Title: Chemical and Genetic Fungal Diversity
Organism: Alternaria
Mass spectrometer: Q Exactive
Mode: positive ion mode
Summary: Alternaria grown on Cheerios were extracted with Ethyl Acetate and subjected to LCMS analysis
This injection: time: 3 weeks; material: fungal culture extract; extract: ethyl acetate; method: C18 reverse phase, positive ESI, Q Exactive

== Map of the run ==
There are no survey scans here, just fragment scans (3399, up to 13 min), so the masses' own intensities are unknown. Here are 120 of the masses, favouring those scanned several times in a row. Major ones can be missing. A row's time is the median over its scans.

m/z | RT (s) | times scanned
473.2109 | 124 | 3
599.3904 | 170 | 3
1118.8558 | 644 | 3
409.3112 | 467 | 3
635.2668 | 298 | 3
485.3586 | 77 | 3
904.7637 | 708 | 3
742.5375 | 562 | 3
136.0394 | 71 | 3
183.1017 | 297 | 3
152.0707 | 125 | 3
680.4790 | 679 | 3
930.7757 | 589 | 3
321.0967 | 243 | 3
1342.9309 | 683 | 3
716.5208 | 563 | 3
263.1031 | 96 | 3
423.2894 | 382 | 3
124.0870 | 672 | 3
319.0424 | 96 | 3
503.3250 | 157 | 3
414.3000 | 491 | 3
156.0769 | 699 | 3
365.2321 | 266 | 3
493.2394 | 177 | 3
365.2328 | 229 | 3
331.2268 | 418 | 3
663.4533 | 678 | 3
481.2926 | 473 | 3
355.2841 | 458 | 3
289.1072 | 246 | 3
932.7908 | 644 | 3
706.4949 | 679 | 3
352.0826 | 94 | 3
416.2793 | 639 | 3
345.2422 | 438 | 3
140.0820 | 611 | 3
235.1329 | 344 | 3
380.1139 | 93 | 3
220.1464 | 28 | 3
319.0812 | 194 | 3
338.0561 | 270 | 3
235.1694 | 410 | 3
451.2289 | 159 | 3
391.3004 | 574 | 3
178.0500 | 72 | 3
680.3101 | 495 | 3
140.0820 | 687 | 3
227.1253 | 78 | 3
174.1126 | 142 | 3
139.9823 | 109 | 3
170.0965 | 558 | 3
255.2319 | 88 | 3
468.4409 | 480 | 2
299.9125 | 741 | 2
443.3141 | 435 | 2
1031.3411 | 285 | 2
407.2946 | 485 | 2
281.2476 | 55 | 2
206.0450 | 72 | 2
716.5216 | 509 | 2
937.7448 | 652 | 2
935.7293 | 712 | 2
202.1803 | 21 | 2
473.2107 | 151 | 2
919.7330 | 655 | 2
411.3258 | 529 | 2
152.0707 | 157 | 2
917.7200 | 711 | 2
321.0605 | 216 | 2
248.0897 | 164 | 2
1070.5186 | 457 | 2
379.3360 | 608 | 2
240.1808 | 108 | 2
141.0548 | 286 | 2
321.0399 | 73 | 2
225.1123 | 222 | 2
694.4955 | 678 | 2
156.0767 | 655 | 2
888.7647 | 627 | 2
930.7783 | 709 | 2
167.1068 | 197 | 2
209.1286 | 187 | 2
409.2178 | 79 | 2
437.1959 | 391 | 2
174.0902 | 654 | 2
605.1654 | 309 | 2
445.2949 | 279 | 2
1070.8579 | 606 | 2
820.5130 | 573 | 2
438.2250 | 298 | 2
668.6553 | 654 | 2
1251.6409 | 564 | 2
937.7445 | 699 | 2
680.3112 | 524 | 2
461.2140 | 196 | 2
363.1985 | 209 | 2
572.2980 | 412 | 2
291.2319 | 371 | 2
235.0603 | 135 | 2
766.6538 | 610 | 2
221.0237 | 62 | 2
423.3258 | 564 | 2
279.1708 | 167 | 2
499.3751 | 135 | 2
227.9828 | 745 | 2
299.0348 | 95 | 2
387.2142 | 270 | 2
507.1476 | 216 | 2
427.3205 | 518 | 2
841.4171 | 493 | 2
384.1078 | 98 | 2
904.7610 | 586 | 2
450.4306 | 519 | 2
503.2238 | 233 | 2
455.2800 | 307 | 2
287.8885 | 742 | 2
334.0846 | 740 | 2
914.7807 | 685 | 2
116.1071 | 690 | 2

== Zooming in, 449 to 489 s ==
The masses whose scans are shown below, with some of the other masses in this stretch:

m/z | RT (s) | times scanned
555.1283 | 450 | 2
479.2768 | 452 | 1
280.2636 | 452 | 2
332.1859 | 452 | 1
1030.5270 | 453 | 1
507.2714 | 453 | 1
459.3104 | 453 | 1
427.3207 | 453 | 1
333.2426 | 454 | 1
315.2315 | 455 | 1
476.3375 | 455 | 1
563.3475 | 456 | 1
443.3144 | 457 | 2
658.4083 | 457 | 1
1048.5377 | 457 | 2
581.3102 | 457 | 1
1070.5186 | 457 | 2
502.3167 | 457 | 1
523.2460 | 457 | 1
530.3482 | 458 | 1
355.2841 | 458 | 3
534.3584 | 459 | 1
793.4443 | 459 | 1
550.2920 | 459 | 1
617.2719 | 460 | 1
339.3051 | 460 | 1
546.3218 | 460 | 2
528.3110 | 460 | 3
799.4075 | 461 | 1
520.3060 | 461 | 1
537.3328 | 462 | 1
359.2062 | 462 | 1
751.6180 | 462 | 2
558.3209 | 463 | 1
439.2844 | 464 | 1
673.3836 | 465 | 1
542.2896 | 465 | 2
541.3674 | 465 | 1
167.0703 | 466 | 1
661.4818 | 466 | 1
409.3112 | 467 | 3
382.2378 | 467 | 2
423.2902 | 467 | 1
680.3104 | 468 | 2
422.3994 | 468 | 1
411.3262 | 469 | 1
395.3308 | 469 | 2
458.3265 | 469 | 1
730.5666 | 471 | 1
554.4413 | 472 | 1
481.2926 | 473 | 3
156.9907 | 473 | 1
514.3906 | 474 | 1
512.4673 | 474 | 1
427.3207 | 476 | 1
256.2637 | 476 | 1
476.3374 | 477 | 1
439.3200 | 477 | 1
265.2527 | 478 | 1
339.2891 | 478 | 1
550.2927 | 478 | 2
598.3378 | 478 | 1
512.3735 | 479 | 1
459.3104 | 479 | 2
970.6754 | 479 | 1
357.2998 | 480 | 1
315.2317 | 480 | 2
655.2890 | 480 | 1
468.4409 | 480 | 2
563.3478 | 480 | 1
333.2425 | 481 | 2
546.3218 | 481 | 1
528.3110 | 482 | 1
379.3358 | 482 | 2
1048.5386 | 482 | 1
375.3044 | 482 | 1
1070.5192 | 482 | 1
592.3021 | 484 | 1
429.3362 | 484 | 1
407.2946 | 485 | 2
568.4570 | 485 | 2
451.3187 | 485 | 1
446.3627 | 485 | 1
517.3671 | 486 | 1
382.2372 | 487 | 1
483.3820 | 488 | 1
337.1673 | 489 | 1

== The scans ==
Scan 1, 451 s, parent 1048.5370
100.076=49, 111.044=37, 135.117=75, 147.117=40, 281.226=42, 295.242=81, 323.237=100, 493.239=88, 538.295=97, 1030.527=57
Mass differences fit H2O to 1030.527. By mass alone: 147.117 C11H15+, 135.117 C10H15+, 111.044 C6H7O2+, 100.076 C5H10NO+.

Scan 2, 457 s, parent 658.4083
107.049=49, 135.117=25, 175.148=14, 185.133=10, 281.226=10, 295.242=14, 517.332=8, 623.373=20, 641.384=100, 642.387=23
Mass differences fit H2O + NH3 to 623.373. By mass alone: 135.117 C10H15+, 107.049 C7H7O+. Tentative formulas, best first: C41H56NO6+ 0.22.

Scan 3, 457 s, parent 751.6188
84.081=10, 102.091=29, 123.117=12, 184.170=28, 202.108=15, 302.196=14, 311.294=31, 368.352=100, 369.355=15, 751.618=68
By mass alone: 123.117 C9H15+, 102.091 C5H12NO+, 84.081 C5H10N+. Tentative formulas, best first: C44H83N2O7+ 0.29.

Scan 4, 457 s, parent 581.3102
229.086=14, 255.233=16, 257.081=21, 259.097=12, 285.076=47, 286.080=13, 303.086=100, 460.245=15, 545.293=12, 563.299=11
Mass differences fit H2O to 563.299.

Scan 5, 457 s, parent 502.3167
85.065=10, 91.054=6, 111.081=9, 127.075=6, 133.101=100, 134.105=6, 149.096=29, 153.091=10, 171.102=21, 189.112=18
C29H40O6, [M+NH4]+: CCCc1ccc(C2OC(C(O)CO)C3OC(c4ccc(CCC)cc4)OC(CCC)C3O2)cc1 or an isomer (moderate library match).

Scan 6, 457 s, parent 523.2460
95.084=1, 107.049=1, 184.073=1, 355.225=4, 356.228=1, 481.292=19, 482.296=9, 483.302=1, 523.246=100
Elutes with scan 5, and together they fit one molecule, C29H40O6, as [M+NH4]+ there and [M+K]+ here. That would make the ion C29H40KO6+.

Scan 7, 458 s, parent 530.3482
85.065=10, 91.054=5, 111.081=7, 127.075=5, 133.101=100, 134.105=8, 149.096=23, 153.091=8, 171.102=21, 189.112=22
Likely formula C31H44O6 ([M+NH4]+, ion C31H48NO6+). (p = 0.89)

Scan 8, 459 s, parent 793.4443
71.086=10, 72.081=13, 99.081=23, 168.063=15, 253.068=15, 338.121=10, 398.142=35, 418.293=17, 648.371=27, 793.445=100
By mass alone: 99.081 C6H11O+, 72.081 C4H10N+, 71.086 C5H11+.

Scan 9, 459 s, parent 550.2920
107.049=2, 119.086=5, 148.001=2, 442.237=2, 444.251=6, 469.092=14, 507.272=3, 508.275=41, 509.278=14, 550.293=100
Ion formula C34H41NNaO4+; adduct and structure open. This ion alone may not settle the call.

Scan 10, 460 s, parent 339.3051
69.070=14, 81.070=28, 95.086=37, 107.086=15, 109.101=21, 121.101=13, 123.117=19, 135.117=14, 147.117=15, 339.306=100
Best ion formula, uncertain: C25H39+. (p = 0.58).
Structure candidates for C25H42O2 [M+H-2H2O]+, most likely first:
- CC(=CCCC(C)C1CCC2(C)CC3(O)C(C)CCC3C(C)=CCC12)CO: 11%
- CC(=CCCC(C)C1(O)CCC(C)=CCC=C(C)CCC=C(C)CC1)CO: 4%
- other: 85%

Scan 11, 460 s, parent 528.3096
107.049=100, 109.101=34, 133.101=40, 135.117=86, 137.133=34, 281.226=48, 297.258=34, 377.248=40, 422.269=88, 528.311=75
Likely formula C34H41NO4 ([M+H]+, ion C34H42NO4+). (p = 0.88).
Structure candidates for C34H41NO4 [M+H]+, most likely first:
- Phomapyrrolidone B, CC1=CC2(C)C(=C(C)C3C4CC(C)CC(C)C4C4Oc5ccc(cc5)CC5C(O)=NC(=O)C5C(=O)C2C43)C1C: 17%
- CC1=CC2(C)C(=C(C)C3C4CC(C)CC(C)C4C4Oc5ccc(cc5)CC5(O)C=C(C(=O)C2C43)C(O)=N5)C1C: 11%
- C=CC(C)=CC1(C)C=C(C)C2C3CC(C)CC(C)C3C3Oc4ccc(cc4)CC4C(=O)NC(=O)C4C(=O)C1C32: 4%
- other: 68%

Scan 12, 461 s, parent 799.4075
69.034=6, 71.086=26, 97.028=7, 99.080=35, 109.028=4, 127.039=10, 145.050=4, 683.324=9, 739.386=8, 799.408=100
Mass differences fit C2H4O2 to 739.386. Likely formula C38H64O16 ([M+Na]+, ion C38H64NaO16+). (p = 0.71)

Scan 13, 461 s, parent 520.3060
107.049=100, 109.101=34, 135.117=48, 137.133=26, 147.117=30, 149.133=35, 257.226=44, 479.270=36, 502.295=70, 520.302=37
Ion formula C32H42NO5+; adduct and structure open. (p = 0.98)

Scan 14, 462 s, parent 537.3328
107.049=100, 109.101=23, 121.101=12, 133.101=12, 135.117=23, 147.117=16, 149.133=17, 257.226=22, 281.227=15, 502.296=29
Ion formula C32H45N2O5+; adduct and structure open. This ion alone may not settle the call. (p = 0.91)

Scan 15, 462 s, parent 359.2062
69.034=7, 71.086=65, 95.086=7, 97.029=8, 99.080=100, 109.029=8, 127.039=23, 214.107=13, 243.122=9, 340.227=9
Ion formula C18H31O7+; adduct and structure open. A better scan would help confirm this. (p = 0.97)

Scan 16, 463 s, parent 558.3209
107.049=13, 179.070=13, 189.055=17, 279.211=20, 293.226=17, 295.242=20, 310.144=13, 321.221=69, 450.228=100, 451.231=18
By mass alone: 107.049 C7H7O+. Tentative formulas, best first: C35H44NO5+ 0.36.

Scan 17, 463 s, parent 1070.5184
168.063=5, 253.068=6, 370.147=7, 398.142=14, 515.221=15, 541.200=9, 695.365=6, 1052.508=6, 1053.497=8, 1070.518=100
Mass differences fit H2O to 1052.508.

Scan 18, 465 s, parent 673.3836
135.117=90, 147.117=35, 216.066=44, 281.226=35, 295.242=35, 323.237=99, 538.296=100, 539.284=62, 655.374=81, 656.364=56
Mass differences fit H2O to 655.374. By mass alone: 147.117 C11H15+, 135.117 C10H15+. Tentative formulas, best first: C40H53N2O7+ 0.52; C33H58N2O10P+ 0.16. If right, neutral C40H52N2O7, [M+H]+.

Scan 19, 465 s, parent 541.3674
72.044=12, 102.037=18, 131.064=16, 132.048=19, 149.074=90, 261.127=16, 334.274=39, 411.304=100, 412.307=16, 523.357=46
Likely formula C29H52N2O5S ([M+H]+, ion C29H53N2O5S+). (p = 0.93).
Structure candidates for C29H52N2O5S [M+H]+, most likely first:
- CCCCCC=CCC=CCCCCCCCC(=O)SCCNC(=O)CCNC(=O)C(O)C(C)(C)CO (in silico): 21%
- other: 79%

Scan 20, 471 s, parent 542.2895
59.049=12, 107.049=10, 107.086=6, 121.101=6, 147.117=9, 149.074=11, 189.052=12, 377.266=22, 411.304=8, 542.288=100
By mass alone: 147.117 C11H15+, 121.101 C9H13+, 107.086 C8H11+, 107.049 C7H7O+, 59.049 C3H7O+.

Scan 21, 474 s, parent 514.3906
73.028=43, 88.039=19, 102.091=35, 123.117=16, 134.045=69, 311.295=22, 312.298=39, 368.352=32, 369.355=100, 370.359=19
Best ion formula, uncertain: C32H52NO4+. A better scan would help confirm this. (p = 0.59)

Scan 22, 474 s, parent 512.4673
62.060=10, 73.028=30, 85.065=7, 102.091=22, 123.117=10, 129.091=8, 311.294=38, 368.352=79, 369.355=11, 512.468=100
Ion formula C31H62NO4+; adduct and structure open. (p = 0.97)

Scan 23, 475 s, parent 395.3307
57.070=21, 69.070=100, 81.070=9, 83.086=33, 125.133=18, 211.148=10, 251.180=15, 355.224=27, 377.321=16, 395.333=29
Ion formula C28H43O+; adduct and structure open. (p = 0.99). Likely class: Steroids and steroid derivatives.
Structure candidates, most likely first:
- CC(C)C(C)C=CC(C)C1CC=C2C3=C(CCC21C)C1(C)CCC(O)CC1=CC3 as [M+H]+: 28%
- Cerevisterol, CC(C)C(C)C=CC(C)C1CCC2C3=CC(O)C4(O)CC(O)CCC4(C)C3CCC21C as [M+H-2H2O]+: 3%
- other: 69%

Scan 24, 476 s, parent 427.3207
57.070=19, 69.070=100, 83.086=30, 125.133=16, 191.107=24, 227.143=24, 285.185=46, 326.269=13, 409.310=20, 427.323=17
Ion formula C28H43O3+; adduct and structure open. (p = 1.00)

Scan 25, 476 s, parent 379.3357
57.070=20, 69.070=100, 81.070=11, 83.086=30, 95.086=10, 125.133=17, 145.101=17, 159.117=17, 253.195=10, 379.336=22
Ion formula C28H43+; adduct and structure open. (p = 1.00). Likely class: Steroids and steroid derivatives.
Structure candidates, most likely first:
- Ergosterol, CC(C)C(C)C=CC(C)C1CCC2C3=CC=C4CC(O)CCC4(C)C3CCC21C as [M+H-H2O]+: 26%
- CC(C)C(C)C=CC(C)C1CCC2C3C(O)C=C4CC(O)CCC4(C)C3CCC12C as [M+H-2H2O]+: 8%
- CC1=C(C=CC2=CCCC3(C)C2CCC3C(C)C=CC(C)C(C)C)CC(O)CC1 as [M+H-H2O]+: 4%
- ergosta-7,22-diene-3beta,6beta-diol, CC(C)C(C)C=CC(C)C1CCC2C3=CC(O)C4CC(O)CCC4(C)C3CCC21C as [M+H-2H2O]+: 3%
- other: 59%

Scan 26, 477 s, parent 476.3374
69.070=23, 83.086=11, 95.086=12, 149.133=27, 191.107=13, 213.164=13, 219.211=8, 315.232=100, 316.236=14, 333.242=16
[M+NH4]+ of C28H42O5; a weak lead is Chaxine B, CC(C)C(C)C=CC(C)C1CCC2C(=CC(=O)OC3(C)CCC(O)CC3=O)C(=O)CCC21C or something close to it. (p = 0.51).
Structure candidates for C28H42O5 [M+NH4]+, most likely first:
- Chaxine B, CC(C)C(C)C=CC(C)C1CCC2C(=CC(=O)OC3(C)CCC(O)CC3=O)C(=O)CCC21C: 41%
- CC(C)C(C)C=CC(C)C1CCC2C(=CC(=O)OC3CCC(C)(O)C(=O)C3)C(=O)CCC21C: 6%
- other: 53%

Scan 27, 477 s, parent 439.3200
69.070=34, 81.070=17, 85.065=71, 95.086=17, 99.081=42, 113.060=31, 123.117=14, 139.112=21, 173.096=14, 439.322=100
Ion formula C29H43O3+; adduct and structure open. (p = 0.99)

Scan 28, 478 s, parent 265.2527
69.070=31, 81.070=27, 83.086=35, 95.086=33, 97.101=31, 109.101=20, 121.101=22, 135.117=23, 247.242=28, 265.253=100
Ion formula C18H33O+; adduct and structure open. (p = 1.00) Likely class: Fatty Acyls. Possibly formed in the source.

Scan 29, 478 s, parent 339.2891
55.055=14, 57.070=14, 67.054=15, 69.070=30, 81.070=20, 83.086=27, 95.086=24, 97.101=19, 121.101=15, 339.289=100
Ion formula C21H39O3+; adduct and structure open. (p = 1.00) Likely class: Glycerolipids. Possibly formed in the source.

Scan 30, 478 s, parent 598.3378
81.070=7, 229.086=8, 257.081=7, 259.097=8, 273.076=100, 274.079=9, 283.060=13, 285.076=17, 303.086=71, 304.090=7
Best ion formula, uncertain: C34H48NO8+. (p = 0.63)

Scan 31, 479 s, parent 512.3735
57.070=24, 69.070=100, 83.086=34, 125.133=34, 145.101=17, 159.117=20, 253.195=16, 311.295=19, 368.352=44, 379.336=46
Best ion formula, uncertain: C32H50NO4+. (p = 0.60)

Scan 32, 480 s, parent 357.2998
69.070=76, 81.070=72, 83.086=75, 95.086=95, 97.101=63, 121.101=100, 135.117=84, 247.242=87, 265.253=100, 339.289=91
Lipid MG 18:1 (C21H40O4, [M+H]+), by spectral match.

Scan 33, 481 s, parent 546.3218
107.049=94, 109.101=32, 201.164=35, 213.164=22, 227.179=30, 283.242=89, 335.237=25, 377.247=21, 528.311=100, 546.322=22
Ion formula C34H44NO5+; adduct and structure open. (p = 0.93)

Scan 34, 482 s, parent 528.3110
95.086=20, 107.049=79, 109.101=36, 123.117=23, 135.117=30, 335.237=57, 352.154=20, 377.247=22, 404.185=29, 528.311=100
Ion formula C34H42NO4+; adduct and structure open. (p = 0.94).
Structure candidates for C34H41NO4 [M+H]+, most likely first:
- Phomapyrrolidone B, CC1=CC2(C)C(=C(C)C3C4CC(C)CC(C)C4C4Oc5ccc(cc5)CC5C(O)=NC(=O)C5C(=O)C2C43)C1C: 9%
- CC1=CC2(C)C(=C(C)C3C4CC(C)CC(C)C4C4Oc5ccc(cc5)CC5(O)C=C(C(=O)C2C43)C(O)=N5)C1C: 8%
- C=CC(C)=CC1(C)C=C(C)C2C3CC(C)CC(C)C3C3Oc4ccc(cc4)CC4C(=O)NC(=O)C4C(=O)C1C32: 5%
- other: 78%

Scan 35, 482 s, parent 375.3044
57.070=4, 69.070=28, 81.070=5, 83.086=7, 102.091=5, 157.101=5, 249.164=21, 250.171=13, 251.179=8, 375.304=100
Ion formula C28H39+; adduct and structure open. (p = 1.00)

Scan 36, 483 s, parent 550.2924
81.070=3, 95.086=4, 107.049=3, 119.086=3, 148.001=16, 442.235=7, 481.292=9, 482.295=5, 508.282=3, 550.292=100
Ion formula C34H41NNaO4+; adduct and structure open. This ion alone may not settle the call. (p = 0.90)

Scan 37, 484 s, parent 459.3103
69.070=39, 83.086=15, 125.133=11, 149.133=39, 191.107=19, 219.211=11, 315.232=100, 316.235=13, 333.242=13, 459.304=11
Appears at about the same time as scan 26, and together they fit one molecule, C28H42O5, as [M+NH4]+ there and [M+H]+ here. So this ion is probably C28H43O5+.

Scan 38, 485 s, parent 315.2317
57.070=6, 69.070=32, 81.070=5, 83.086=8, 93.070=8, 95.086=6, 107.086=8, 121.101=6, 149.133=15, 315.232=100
Ion formula C21H31O2+; adduct and structure open. (p = 1.00)

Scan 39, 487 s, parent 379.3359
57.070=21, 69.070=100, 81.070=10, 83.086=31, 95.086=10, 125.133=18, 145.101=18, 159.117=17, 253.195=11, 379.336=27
Ion formula C28H43+; adduct and structure open. (p = 1.00).
Structure candidates, most likely first:
- Ergosterol, CC(C)C(C)C=CC(C)C1CCC2C3=CC=C4CC(O)CCC4(C)C3CCC21C as [M+H-H2O]+: 26%
- CC(C)C(C)C=CC(C)C1CCC2C3C(O)C=C4CC(O)CCC4(C)C3CCC12C as [M+H-2H2O]+: 8%
- CC1=C(C=CC2=CCCC3(C)C2CCC3C(C)C=CC(C)C(C)C)CC(O)CC1 as [M+H-H2O]+: 4%
- ergosta-7,22-diene-3beta,6beta-diol, CC(C)C(C)C=CC(C)C1CCC2C3=CC(O)C4CC(O)CCC4(C)C3CCC21C as [M+H-2H2O]+: 3%
- other: 59%

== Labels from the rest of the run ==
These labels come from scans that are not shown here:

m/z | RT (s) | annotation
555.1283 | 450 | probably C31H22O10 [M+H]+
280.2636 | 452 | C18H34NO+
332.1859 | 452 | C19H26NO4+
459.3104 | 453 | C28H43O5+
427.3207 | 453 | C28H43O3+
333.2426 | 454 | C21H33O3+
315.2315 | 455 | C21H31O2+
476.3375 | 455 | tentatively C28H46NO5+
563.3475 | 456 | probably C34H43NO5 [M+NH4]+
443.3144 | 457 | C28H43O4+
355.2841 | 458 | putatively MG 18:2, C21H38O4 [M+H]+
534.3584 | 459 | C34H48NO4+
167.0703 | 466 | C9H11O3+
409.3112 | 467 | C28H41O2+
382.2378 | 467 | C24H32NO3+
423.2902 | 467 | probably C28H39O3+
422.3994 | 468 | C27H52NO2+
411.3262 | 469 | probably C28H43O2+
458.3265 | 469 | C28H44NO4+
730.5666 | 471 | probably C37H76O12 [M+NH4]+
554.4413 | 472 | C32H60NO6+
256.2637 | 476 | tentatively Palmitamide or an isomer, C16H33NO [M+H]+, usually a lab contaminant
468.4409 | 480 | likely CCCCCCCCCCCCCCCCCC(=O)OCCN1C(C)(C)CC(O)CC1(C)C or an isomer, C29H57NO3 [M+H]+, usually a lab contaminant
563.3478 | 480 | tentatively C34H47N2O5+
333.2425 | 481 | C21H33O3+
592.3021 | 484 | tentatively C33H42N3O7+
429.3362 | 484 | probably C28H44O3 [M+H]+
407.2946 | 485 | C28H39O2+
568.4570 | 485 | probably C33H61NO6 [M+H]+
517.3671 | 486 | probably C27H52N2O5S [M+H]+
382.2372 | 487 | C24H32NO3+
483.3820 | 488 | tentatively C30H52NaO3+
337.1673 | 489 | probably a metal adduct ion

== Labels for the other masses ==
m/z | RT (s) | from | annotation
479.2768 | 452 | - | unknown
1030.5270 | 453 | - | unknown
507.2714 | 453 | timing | probably [M+Na]+ of the molecule that gives 502.3167 (C29H40O6)
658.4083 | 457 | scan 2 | unknown
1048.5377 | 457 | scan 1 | unknown
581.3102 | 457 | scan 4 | unknown
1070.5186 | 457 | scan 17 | unknown
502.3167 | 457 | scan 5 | tentatively CCCc1ccc(C2OC(C(O)CO)C3OC(c4ccc(CCC)cc4)OC(CCC)C3O2)cc1 or an isomer, C29H40O6 [M+NH4]+
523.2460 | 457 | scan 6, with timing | probably [M+K]+ of the molecule that gives 502.3167 (C29H40O6)
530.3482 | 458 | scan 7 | probably C31H44O6 [M+NH4]+
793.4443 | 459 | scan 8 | unknown
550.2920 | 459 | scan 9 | probably C34H41NNaO4+
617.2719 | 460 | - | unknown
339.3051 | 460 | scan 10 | tentatively C25H39+
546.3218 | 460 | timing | probably [M+H]+ of the molecule that gives 563.3475 (C34H43NO5)
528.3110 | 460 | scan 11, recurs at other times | probably C34H41NO4 [M+H]+ (perhaps background, or a peak's tail)
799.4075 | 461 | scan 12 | probably C38H64O16 [M+Na]+
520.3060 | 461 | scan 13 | C32H42NO5+
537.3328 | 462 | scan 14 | probably C32H45N2O5+
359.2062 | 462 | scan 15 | probably C18H31O7+
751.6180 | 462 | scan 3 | unknown
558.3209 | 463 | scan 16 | unknown
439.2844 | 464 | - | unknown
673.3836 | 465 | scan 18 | unknown
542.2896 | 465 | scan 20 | unknown
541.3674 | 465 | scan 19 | probably C29H52N2O5S [M+H]+
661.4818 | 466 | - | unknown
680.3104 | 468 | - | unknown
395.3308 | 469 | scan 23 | C28H43O+
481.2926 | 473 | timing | probably [M+Na]+ of the molecule that gives 476.3374 (tentatively Chaxine B or an isomer)
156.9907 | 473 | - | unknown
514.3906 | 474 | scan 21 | tentatively C32H52NO4+
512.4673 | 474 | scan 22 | C31H62NO4+
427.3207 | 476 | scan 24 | C28H43O3+
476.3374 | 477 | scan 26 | tentatively Chaxine B or an isomer, C28H42O5 [M+NH4]+
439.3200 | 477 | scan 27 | C29H43O3+
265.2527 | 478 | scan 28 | C18H33O+
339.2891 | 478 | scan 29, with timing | probably [M+H-H2O]+ of the molecule that gives 357.2998 (putatively MG 18:1)
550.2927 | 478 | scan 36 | probably C34H41NNaO4+
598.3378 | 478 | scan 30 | tentatively C34H48NO8+
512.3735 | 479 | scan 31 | tentatively C32H50NO4+
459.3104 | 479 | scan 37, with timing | probably [M+H]+ of the molecule that gives 476.3374 (tentatively Chaxine B or an isomer)
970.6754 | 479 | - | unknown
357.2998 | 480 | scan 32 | putatively MG 18:1, C21H40O4 [M+H]+
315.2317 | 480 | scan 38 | C21H31O2+
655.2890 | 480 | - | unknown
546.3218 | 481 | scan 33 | C34H44NO5+
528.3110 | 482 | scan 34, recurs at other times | C34H42NO4+ (perhaps background, or a peak's tail)
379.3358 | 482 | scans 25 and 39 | C28H43+
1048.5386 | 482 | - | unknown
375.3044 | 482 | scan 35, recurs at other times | C28H39+ (perhaps background, or a peak's tail)
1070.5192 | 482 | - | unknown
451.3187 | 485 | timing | probably [M+Na]+ of the molecule that gives 429.3362 (C28H44O3)
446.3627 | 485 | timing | probably [M+NH4]+ of the molecule that gives 429.3362 (C28H44O3)

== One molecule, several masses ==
- At 456 s, 2 masses probably come from one molecule, C34H43NO5: 563.3475 [M+NH4]+ and 546.3218 [M+H]+.
- At 457 s, 3 masses probably come from one molecule, tentatively CCCc1ccc(C2OC(C(O)CO)C3OC(c4ccc(CCC)cc4)OC(CCC)C3O2)cc1 or an isomer (C29H40O6): 502.3167 [M+NH4]+, 507.2714 [M+Na]+ and 523.2460 [M+K]+.
- At 477 s, 3 masses probably come from one molecule, tentatively Chaxine B or an isomer (C28H42O5): 476.3374 [M+NH4]+, 459.3104 [M+H]+ and 481.2926 [M+Na]+.
- At 480 s, 2 masses probably come from one molecule, putatively MG 18:1 (C21H40O4): 357.2998 [M+H]+ and 339.2891 [M+H-H2O]+.
- At 484 s, 3 masses probably come from one molecule, C28H44O3: 429.3362 [M+H]+, 451.3187 [M+Na]+ and 446.3627 [M+NH4]+.